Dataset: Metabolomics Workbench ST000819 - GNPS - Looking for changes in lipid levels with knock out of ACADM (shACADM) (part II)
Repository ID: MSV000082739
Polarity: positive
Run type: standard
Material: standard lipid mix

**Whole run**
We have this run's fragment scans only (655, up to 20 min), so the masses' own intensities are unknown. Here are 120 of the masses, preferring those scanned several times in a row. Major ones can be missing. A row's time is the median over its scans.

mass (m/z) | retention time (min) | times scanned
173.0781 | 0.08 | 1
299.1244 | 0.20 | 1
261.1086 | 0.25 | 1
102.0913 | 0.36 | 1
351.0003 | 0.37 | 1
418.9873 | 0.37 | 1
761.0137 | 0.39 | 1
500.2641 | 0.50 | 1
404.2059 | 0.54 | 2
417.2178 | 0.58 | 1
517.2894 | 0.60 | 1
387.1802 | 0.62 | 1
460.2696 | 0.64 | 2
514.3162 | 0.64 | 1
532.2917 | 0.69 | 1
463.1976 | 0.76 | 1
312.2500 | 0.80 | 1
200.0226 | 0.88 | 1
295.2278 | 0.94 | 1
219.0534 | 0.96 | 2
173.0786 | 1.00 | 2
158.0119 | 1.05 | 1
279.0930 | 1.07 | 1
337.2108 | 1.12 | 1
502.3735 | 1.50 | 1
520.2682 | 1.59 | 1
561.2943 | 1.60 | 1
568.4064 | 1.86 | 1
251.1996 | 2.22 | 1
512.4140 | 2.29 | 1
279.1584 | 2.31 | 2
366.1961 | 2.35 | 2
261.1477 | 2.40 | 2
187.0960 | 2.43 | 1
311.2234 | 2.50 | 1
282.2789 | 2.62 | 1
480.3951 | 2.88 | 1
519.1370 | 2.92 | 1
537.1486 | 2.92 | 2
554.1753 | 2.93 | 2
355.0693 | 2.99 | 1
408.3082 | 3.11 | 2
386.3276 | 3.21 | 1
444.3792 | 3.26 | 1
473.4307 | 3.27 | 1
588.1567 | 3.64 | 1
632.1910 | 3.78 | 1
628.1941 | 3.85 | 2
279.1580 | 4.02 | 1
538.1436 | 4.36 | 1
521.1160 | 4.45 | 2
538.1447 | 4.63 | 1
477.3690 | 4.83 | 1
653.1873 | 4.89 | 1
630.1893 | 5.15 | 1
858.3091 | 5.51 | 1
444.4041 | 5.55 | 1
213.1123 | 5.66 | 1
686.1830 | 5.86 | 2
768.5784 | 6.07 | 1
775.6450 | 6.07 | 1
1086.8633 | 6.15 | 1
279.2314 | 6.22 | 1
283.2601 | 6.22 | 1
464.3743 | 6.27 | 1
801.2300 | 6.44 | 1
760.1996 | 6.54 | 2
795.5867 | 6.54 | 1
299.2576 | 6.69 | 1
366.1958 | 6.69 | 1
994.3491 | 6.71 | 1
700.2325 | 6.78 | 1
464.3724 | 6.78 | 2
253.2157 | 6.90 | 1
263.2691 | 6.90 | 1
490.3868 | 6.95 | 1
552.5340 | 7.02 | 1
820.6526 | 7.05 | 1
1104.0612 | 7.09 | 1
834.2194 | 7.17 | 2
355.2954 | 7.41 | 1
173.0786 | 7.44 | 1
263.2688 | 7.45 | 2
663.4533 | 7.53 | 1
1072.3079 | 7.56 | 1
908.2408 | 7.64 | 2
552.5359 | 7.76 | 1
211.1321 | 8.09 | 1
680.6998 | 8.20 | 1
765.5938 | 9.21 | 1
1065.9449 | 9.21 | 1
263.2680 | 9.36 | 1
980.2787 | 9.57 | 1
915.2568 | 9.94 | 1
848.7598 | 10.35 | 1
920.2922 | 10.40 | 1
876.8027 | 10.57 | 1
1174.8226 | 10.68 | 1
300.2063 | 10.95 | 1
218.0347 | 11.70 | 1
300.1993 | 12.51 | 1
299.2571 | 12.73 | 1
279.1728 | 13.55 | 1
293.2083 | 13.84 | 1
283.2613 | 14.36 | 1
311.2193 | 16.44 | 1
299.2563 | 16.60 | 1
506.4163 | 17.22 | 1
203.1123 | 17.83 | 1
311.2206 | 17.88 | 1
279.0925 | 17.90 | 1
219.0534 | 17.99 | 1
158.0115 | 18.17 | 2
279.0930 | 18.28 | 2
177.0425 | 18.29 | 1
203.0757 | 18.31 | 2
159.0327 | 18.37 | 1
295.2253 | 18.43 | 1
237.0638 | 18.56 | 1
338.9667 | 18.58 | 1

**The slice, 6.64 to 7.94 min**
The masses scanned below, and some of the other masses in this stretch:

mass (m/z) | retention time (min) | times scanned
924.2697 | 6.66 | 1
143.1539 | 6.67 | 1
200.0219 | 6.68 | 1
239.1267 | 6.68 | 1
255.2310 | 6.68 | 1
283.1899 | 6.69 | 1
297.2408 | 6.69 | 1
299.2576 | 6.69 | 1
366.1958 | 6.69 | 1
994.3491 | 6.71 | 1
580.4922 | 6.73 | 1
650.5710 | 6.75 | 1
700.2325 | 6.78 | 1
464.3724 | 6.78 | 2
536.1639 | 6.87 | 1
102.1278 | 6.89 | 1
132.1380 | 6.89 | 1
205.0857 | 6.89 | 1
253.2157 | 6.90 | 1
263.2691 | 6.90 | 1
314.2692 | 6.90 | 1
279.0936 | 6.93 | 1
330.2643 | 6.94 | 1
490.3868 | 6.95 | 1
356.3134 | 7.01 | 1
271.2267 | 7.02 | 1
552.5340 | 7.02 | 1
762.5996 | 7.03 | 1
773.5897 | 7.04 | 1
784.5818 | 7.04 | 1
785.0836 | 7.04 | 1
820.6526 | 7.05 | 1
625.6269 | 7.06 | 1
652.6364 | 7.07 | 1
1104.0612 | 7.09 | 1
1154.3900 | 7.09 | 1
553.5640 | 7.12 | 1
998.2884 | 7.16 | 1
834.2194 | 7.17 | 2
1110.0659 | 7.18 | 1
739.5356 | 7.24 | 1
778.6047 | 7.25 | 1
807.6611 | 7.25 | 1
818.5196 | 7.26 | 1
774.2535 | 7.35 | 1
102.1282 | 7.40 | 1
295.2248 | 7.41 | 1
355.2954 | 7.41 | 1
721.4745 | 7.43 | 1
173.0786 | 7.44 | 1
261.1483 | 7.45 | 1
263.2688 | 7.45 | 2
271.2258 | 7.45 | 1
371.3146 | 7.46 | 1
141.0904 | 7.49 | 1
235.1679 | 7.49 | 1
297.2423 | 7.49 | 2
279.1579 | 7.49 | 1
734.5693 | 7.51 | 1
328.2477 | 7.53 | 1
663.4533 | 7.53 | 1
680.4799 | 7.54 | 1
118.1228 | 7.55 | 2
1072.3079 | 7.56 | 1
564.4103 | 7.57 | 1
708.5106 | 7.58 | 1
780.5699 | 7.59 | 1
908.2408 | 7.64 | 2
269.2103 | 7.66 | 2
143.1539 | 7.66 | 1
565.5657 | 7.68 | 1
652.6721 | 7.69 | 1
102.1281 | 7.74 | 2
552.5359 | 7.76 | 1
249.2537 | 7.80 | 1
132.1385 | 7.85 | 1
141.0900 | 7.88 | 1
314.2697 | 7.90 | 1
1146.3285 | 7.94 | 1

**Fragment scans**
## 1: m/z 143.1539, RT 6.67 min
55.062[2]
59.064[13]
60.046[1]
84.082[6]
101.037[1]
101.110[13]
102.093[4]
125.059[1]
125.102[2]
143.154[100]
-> Best ion formula, uncertain: C8H19N2+. The call may need more than this one scan.

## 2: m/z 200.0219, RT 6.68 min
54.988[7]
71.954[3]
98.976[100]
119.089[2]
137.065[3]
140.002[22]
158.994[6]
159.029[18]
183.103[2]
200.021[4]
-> Reads as calcium adduct ion (CaC6H10NO4+).

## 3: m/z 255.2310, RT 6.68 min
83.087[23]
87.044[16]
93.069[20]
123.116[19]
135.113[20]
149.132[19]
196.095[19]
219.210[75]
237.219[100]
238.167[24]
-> Mass differences fit 2 H2O to 219.210. Fragments with one fitting formula: 87.044 C4H7O2+, 83.087 C6H11+.

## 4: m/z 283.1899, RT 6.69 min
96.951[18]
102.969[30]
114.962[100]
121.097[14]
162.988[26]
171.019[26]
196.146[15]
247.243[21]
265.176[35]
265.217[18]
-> Best ion formula, uncertain: C16H27O4+. The call may need more than this one scan.

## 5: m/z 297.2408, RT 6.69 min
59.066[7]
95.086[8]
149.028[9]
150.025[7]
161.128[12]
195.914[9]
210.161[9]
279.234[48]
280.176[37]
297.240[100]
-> Ion C18H33O3+, likely [M+H]+ of C18H32O3; structure open.

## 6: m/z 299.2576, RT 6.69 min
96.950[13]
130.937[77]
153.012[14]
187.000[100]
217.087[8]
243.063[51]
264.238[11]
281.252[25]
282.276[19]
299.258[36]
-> Best ion formula, uncertain: C18H35O3+. The call may need more than this one scan. Some main peaks are unassigned, so the spectrum may be mixed.

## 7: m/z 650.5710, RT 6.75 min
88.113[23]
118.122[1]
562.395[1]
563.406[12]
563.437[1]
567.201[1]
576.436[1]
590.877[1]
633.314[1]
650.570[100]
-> Fragments with one fitting formula: 118.122 C6H16NO+, 88.113 C5H14N+.

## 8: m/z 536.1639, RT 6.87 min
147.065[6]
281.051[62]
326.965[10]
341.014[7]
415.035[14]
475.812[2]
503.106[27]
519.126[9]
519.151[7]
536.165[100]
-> Reads as siloxane background ion.

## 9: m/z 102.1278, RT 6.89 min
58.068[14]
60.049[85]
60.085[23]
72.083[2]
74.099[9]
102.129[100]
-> Best ion formula, uncertain: C6H16N+. Some main peaks are unassigned, so the spectrum may be mixed.

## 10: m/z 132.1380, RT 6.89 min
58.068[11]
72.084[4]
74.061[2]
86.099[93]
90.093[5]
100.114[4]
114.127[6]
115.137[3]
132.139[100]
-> Composition C7H18NO+; not identified further. A better scan would help confirm this. Some main peaks are unassigned, so the spectrum may be mixed.

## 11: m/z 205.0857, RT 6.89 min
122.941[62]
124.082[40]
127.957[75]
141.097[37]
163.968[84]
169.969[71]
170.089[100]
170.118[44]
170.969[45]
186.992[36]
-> No confident match or formula.

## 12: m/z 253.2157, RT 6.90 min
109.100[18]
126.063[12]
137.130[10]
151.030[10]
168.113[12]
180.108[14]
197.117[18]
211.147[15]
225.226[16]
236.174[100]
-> Best ion formula, uncertain: C16H29O2+. This ion alone may not settle the call.

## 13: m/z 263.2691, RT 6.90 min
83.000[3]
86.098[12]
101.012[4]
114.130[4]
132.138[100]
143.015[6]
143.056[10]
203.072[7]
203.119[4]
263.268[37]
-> Best ion formula, uncertain: C14H35N2O2+. This ion alone may not settle the call.
Annotated peaks: 263.268: C14H35N2O2+ precursor; 132.138: C7H18NO+

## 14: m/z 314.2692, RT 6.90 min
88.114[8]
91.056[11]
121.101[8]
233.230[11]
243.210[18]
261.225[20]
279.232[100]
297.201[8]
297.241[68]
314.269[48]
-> Ion C18H36NO3+, likely [M+NH4]+ of C18H32O3; structure open.
Annotated peaks: 314.269: C18H36NO3+ precursor; 297.241: C18H33O3+ (loss of NH3); 279.232: C18H31O2+ (loss of H2O + NH3); 243.210: C18H27+; 121.101: C9H13+

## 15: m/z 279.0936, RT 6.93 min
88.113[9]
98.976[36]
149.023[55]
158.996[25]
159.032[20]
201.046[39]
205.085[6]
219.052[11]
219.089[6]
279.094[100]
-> Composition C18H16OP+; not identified further. Some main peaks are unassigned, so the spectrum may be mixed.

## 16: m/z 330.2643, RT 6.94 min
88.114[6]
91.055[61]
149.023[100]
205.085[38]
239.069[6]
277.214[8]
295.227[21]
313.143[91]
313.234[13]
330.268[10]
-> Composition C18H36NO4+; not identified further.

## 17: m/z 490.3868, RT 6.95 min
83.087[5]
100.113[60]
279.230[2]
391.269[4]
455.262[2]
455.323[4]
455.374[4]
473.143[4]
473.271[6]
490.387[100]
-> Fragments with one fitting formula: 100.113 C6H14N+. Ranked ion formulas (unconfirmed): C30H52NO4+ 0.38.

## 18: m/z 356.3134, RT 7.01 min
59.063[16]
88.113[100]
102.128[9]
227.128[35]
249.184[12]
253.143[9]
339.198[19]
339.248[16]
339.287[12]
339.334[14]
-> Mass differences fit NH3 to 339.287. Fragments with one fitting formula: 102.128 C6H16N+, 88.113 C5H14N+.

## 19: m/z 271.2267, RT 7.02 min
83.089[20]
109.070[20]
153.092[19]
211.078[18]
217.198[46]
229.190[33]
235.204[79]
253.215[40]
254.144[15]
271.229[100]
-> Best ion formula, uncertain: C16H31O3+.

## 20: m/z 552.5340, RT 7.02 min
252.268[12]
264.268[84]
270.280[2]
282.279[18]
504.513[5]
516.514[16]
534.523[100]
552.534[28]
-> Level 3: Cer 18:1;O2/17:0 | C35H69NO3 | [M+H]+.
Annotated peaks: 552.534: C35H70NO3+ precursor; 534.523: C35H68NO2+ (loss of H2O); 516.514: C35H66NO+ (loss of 2 H2O); 504.513: C34H66NO+ (loss of CH4O2); 282.279: C18H36NO+; 264.268: C18H34N+; 252.268: C17H34N+

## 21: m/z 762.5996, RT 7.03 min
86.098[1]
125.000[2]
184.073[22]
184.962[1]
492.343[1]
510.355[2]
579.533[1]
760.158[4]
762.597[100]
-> PC 34:0, C42H84NO8P, [M+H]+; phosphatidylcholine by its class-specific fragments.
Annotated peaks: 762.597: C42H85NO8P+ precursor; 510.355: C25H53NO7P+; 492.343: C25H51NO6P+; 184.073: C5H15NO4P+; 125.000: C2H6O4P+

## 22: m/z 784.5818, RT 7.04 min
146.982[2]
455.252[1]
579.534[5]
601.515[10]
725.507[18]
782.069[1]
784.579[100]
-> Comes out with scan 21, and together they fit one molecule, C42H84NO8P, as [M+H]+ there and [M+Na]+ here. The ion is then C42H84NNaO8P+.
Annotated peaks: 784.579: C42H84NNaO8P+ precursor; 725.507: C39H75NaO8P+ (loss of C3H9N); 146.982: C2H5NaO4P+

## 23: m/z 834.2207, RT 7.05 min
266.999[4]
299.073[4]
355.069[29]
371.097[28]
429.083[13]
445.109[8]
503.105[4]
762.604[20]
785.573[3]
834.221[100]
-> Reads as siloxane background ion. A better scan would help confirm this.

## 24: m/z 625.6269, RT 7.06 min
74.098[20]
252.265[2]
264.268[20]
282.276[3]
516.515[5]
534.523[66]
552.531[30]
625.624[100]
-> Ranked ion formulas (unconfirmed): C39H81N2O3+ 0.08.

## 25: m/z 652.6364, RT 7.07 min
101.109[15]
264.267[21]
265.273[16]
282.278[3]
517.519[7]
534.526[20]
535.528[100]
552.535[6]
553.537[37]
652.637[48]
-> Ranked ion formulas (unconfirmed): C45H82NO+ 0.64. If C45H82NO+: peaks explained: 553.537 C39H69O+, 535.528 C39H67+, 264.267 C18H34N+.

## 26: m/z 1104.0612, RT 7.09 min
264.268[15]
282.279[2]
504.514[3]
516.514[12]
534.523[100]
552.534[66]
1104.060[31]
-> Elutes with scan 20, and together they fit one molecule, C35H69NO3, as [M+H]+ there and [2M+H]+ here. The ion is then C70H139N2O6+.

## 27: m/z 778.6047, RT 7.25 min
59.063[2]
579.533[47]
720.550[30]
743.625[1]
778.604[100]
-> Best ion formula, uncertain: C44H86NNaO6P+. This ion alone may not settle the call.

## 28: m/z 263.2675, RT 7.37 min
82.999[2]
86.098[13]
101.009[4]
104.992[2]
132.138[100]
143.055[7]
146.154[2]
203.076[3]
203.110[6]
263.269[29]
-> The ion at 132.138 would be the monomer if this is a proton-bound dimer. Fragments with one fitting formula: 132.138 C7H18NO+.

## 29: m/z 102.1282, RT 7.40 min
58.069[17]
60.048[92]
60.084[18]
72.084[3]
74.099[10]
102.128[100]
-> Best ion formula, uncertain: C6H16N+. Some main peaks are unassigned, so the spectrum may be mixed.

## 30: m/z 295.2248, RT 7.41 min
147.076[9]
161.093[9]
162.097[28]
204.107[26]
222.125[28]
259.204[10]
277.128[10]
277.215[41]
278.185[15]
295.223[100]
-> Mass differences fit H2O to 277.215, 2 H2O to 259.204.

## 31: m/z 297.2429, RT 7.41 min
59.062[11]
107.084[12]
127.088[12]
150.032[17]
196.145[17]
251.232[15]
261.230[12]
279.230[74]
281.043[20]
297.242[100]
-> Best ion formula, uncertain: C18H33O3+.

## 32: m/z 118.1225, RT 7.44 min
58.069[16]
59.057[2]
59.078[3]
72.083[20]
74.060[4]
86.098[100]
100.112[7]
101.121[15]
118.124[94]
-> Best ion formula, uncertain: C6H16NO+. The call may need more than this one scan. Some main peaks are unassigned, so the spectrum may be mixed.

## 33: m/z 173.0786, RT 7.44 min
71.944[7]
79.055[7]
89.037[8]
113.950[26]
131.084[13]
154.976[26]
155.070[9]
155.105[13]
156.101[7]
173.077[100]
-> No confident match or formula.

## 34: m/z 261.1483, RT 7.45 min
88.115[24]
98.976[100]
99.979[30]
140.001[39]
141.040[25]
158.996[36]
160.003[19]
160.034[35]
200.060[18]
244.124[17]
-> Mass differences fit NH3 to 244.124.

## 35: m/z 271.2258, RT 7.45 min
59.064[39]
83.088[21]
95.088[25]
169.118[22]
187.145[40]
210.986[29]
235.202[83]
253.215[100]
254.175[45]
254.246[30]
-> Composition C16H31O3+; not identified further.

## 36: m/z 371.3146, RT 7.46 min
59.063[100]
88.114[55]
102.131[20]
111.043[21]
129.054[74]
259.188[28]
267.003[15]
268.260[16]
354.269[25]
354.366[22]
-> Best ion formula, uncertain: C22H43O4+.

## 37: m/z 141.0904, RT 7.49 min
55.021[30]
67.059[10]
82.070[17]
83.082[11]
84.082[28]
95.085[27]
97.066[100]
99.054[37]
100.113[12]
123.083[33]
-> Mass differences fit CH2O2 to 95.085. Fragments with one fitting formula: 84.082 C5H10N+. Commonly read as 84.082 (lysine or pipecolate immonium), though other structures fit.

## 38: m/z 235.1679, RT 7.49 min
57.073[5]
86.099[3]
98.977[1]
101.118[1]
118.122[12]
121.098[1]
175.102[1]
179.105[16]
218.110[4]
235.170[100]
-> Tentatively 3,5-Ditert-butyl-4-hydroxybenzaldehyde, CC(C)(C)c1cc(C=O)cc(C(C)(C)C)c1O or a related isomer (C15H22O2, [M+H]+).

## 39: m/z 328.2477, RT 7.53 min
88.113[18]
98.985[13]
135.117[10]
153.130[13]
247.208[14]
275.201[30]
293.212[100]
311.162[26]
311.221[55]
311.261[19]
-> Composition C18H34NO4+; not identified further.
Annotated peaks: 311.221: C18H31O4+ (loss of NH3); 293.212: C18H29O3+ (loss of H2O + NH3); 275.201: C18H27O2+ (loss of 2 H2O + NH3); 135.117: C10H15+

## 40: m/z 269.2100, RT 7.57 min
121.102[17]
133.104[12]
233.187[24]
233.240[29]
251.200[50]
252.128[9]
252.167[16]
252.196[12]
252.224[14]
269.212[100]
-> Composition C16H29O3+; not identified further.

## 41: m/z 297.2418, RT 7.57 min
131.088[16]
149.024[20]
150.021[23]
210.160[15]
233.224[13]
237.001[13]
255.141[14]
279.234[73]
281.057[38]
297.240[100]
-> Tentatively the lipid FA 18:2;O (C18H32O3, [M+H]+).

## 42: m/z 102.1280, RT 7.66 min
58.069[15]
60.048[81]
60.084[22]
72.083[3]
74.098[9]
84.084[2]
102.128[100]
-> Best ion formula, uncertain: C6H16N+. Some main peaks are unassigned, so the spectrum may be mixed.

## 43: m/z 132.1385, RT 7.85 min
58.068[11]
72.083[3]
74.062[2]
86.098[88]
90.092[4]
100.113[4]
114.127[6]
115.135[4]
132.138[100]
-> Ion C7H18NO+, likely [M+H]+ of C7H17NO; structure open. Class: Organonitrogen compounds.
Annotated peaks: 132.138: C7H18NO+ precursor; 114.127: C7H16N+ (loss of H2O); 100.113: C6H14N+ (loss of CH4O); 90.092: C4H12NO+ (loss of C3H6); 86.098: C5H12N+ (loss of C2H6O)

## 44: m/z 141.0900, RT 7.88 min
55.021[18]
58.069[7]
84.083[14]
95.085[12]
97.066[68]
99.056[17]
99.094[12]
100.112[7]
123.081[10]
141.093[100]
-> Mass differences fit CH2O2 to 95.085. Fragments with one fitting formula: 123.081 C8H11O+, 99.056 C4H7N2O+, 97.066 C6H9O+.

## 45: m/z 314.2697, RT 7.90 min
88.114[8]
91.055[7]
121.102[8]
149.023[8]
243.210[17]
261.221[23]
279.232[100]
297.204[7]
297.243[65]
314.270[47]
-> Ion C18H36NO3+, likely [M+NH4]+ of C18H32O3; structure open.
Annotated peaks: 314.270: C18H36NO3+ precursor; 297.243: C18H33O3+ (loss of NH3); 279.232: C18H31O2+ (loss of H2O + NH3); 261.221: C18H29O+ (loss of 2 H2O + NH3); 243.210: C18H27+; 121.102: C9H13+; 91.055: C7H7+

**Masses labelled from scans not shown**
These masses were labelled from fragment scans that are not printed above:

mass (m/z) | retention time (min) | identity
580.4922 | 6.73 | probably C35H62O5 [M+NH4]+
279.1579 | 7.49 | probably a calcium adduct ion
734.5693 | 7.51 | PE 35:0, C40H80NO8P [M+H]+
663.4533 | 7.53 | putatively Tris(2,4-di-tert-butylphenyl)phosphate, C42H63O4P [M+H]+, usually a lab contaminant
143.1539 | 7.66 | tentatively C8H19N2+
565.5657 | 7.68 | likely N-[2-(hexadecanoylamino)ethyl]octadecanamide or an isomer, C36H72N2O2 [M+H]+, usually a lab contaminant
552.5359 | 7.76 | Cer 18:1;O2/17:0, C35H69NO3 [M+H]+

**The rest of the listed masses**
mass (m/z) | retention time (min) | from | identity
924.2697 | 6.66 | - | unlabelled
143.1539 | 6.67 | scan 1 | tentatively C8H19N2+
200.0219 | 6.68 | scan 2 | probably a calcium adduct ion
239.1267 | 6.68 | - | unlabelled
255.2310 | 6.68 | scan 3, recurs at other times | unlabelled (perhaps background, or a peak's tail)
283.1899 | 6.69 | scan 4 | tentatively C16H27O4+
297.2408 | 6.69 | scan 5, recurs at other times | probably C18H32O3 [M+H]+ (perhaps background, or a peak's tail)
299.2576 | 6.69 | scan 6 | tentatively C18H35O3+ (the spectrum may be mixed)
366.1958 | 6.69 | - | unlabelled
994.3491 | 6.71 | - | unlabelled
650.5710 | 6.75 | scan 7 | unlabelled
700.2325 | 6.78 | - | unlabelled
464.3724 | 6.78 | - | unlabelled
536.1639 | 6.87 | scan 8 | probably a siloxane background ion
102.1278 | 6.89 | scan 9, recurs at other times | tentatively C6H16N+ (the spectrum may be mixed) (perhaps background, or a peak's tail)
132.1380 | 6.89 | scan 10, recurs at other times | probably C7H18NO+ (the spectrum may be mixed) (perhaps background, or a peak's tail)
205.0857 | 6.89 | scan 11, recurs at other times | unlabelled (perhaps background, or a peak's tail)
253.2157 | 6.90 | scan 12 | tentatively C16H29O2+
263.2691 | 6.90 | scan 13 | tentatively C14H35N2O2+
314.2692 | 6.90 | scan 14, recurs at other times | probably C18H32O3 [M+NH4]+ (perhaps background, or a peak's tail)
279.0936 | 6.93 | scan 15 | probably C18H16OP+ (the spectrum may be mixed)
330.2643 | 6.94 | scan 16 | probably C18H36NO4+
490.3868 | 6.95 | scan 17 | unlabelled
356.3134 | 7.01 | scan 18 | unlabelled
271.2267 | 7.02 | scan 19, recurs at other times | tentatively C16H31O3+ (perhaps background, or a peak's tail)
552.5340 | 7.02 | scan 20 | Cer 18:1;O2/17:0, C35H69NO3 [M+H]+
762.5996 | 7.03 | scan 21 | PC 34:0, C42H84NO8P [M+H]+
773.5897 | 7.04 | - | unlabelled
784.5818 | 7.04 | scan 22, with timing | probably [M+Na]+ of the molecule that gives 762.5996 (PC 34:0)
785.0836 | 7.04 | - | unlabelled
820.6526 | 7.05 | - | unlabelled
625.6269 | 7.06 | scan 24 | unlabelled
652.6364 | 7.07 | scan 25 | unlabelled
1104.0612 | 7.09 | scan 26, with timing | probably [2M+H]+ of the molecule that gives 552.5340 (Cer 18:1;O2/17:0)
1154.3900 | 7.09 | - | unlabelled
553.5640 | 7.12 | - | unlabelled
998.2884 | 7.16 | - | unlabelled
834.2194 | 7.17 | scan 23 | probably a siloxane background ion
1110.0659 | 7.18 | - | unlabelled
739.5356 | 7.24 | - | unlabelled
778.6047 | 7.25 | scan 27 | tentatively C44H86NNaO6P+
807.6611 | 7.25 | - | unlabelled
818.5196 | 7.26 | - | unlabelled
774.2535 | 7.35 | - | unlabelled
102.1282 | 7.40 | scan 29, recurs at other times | tentatively C6H16N+ (the spectrum may be mixed) (perhaps background, or a peak's tail)
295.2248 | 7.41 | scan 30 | unlabelled
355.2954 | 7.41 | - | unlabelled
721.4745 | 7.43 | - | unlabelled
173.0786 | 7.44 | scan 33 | unlabelled
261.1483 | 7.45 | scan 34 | unlabelled
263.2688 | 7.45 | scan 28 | unlabelled
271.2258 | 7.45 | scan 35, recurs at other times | probably C16H31O3+ (perhaps background, or a peak's tail)
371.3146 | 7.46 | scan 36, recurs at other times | tentatively C22H43O4+ (perhaps background, or a peak's tail)
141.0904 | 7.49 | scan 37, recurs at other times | unlabelled (perhaps background, or a peak's tail)
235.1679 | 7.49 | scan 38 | tentatively 3,5-Ditert-butyl-4-hydroxybenzaldehyde or an isomer, C15H22O2 [M+H]+, usually a lab contaminant
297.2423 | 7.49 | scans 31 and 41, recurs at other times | tentatively FA 18:2;O, C18H32O3 [M+H]+ (perhaps background, or a peak's tail)
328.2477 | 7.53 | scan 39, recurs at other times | C18H34NO4+ (perhaps background, or a peak's tail)
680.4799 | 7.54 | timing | probably [M+NH4]+ of the molecule that gives 663.4533 (putatively Tris(2,4-di-tert-butylphenyl)phosphate), usually a lab contaminant
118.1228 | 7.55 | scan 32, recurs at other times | tentatively C6H16NO+ (the spectrum may be mixed) (perhaps background, or a peak's tail)
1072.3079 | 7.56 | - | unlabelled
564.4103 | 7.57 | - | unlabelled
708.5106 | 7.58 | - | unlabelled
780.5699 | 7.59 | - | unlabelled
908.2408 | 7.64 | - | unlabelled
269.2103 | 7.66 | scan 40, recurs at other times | probably C16H29O3+ (perhaps background, or a peak's tail)
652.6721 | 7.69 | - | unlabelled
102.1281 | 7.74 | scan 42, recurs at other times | tentatively C6H16N+ (the spectrum may be mixed) (perhaps background, or a peak's tail)
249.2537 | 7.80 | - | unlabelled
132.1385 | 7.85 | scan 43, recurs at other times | probably C7H17NO [M+H]+ (perhaps background, or a peak's tail)
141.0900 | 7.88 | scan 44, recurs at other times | unlabelled (perhaps background, or a peak's tail)
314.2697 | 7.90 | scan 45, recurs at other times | probably C18H32O3 [M+NH4]+ (perhaps background, or a peak's tail)
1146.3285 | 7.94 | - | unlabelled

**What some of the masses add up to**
- At 7.02 min, 2 masses probably come from one molecule, Cer 18:1;O2/17:0 (C35H69NO3): 552.5340 [M+H]+ and 1104.0612 [2M+H]+.
- At 7.03 min, 2 masses probably come from one molecule, PC 34:0 (C42H84NO8P): 762.5996 [M+H]+ and 784.5818 [M+Na]+.
- At 7.53 min, 2 masses probably come from one molecule, putatively Tris(2,4-di-tert-butylphenyl)phosphate (C42H63O4P), usually a lab contaminant: 663.4533 [M+H]+ and 680.4799 [M+NH4]+.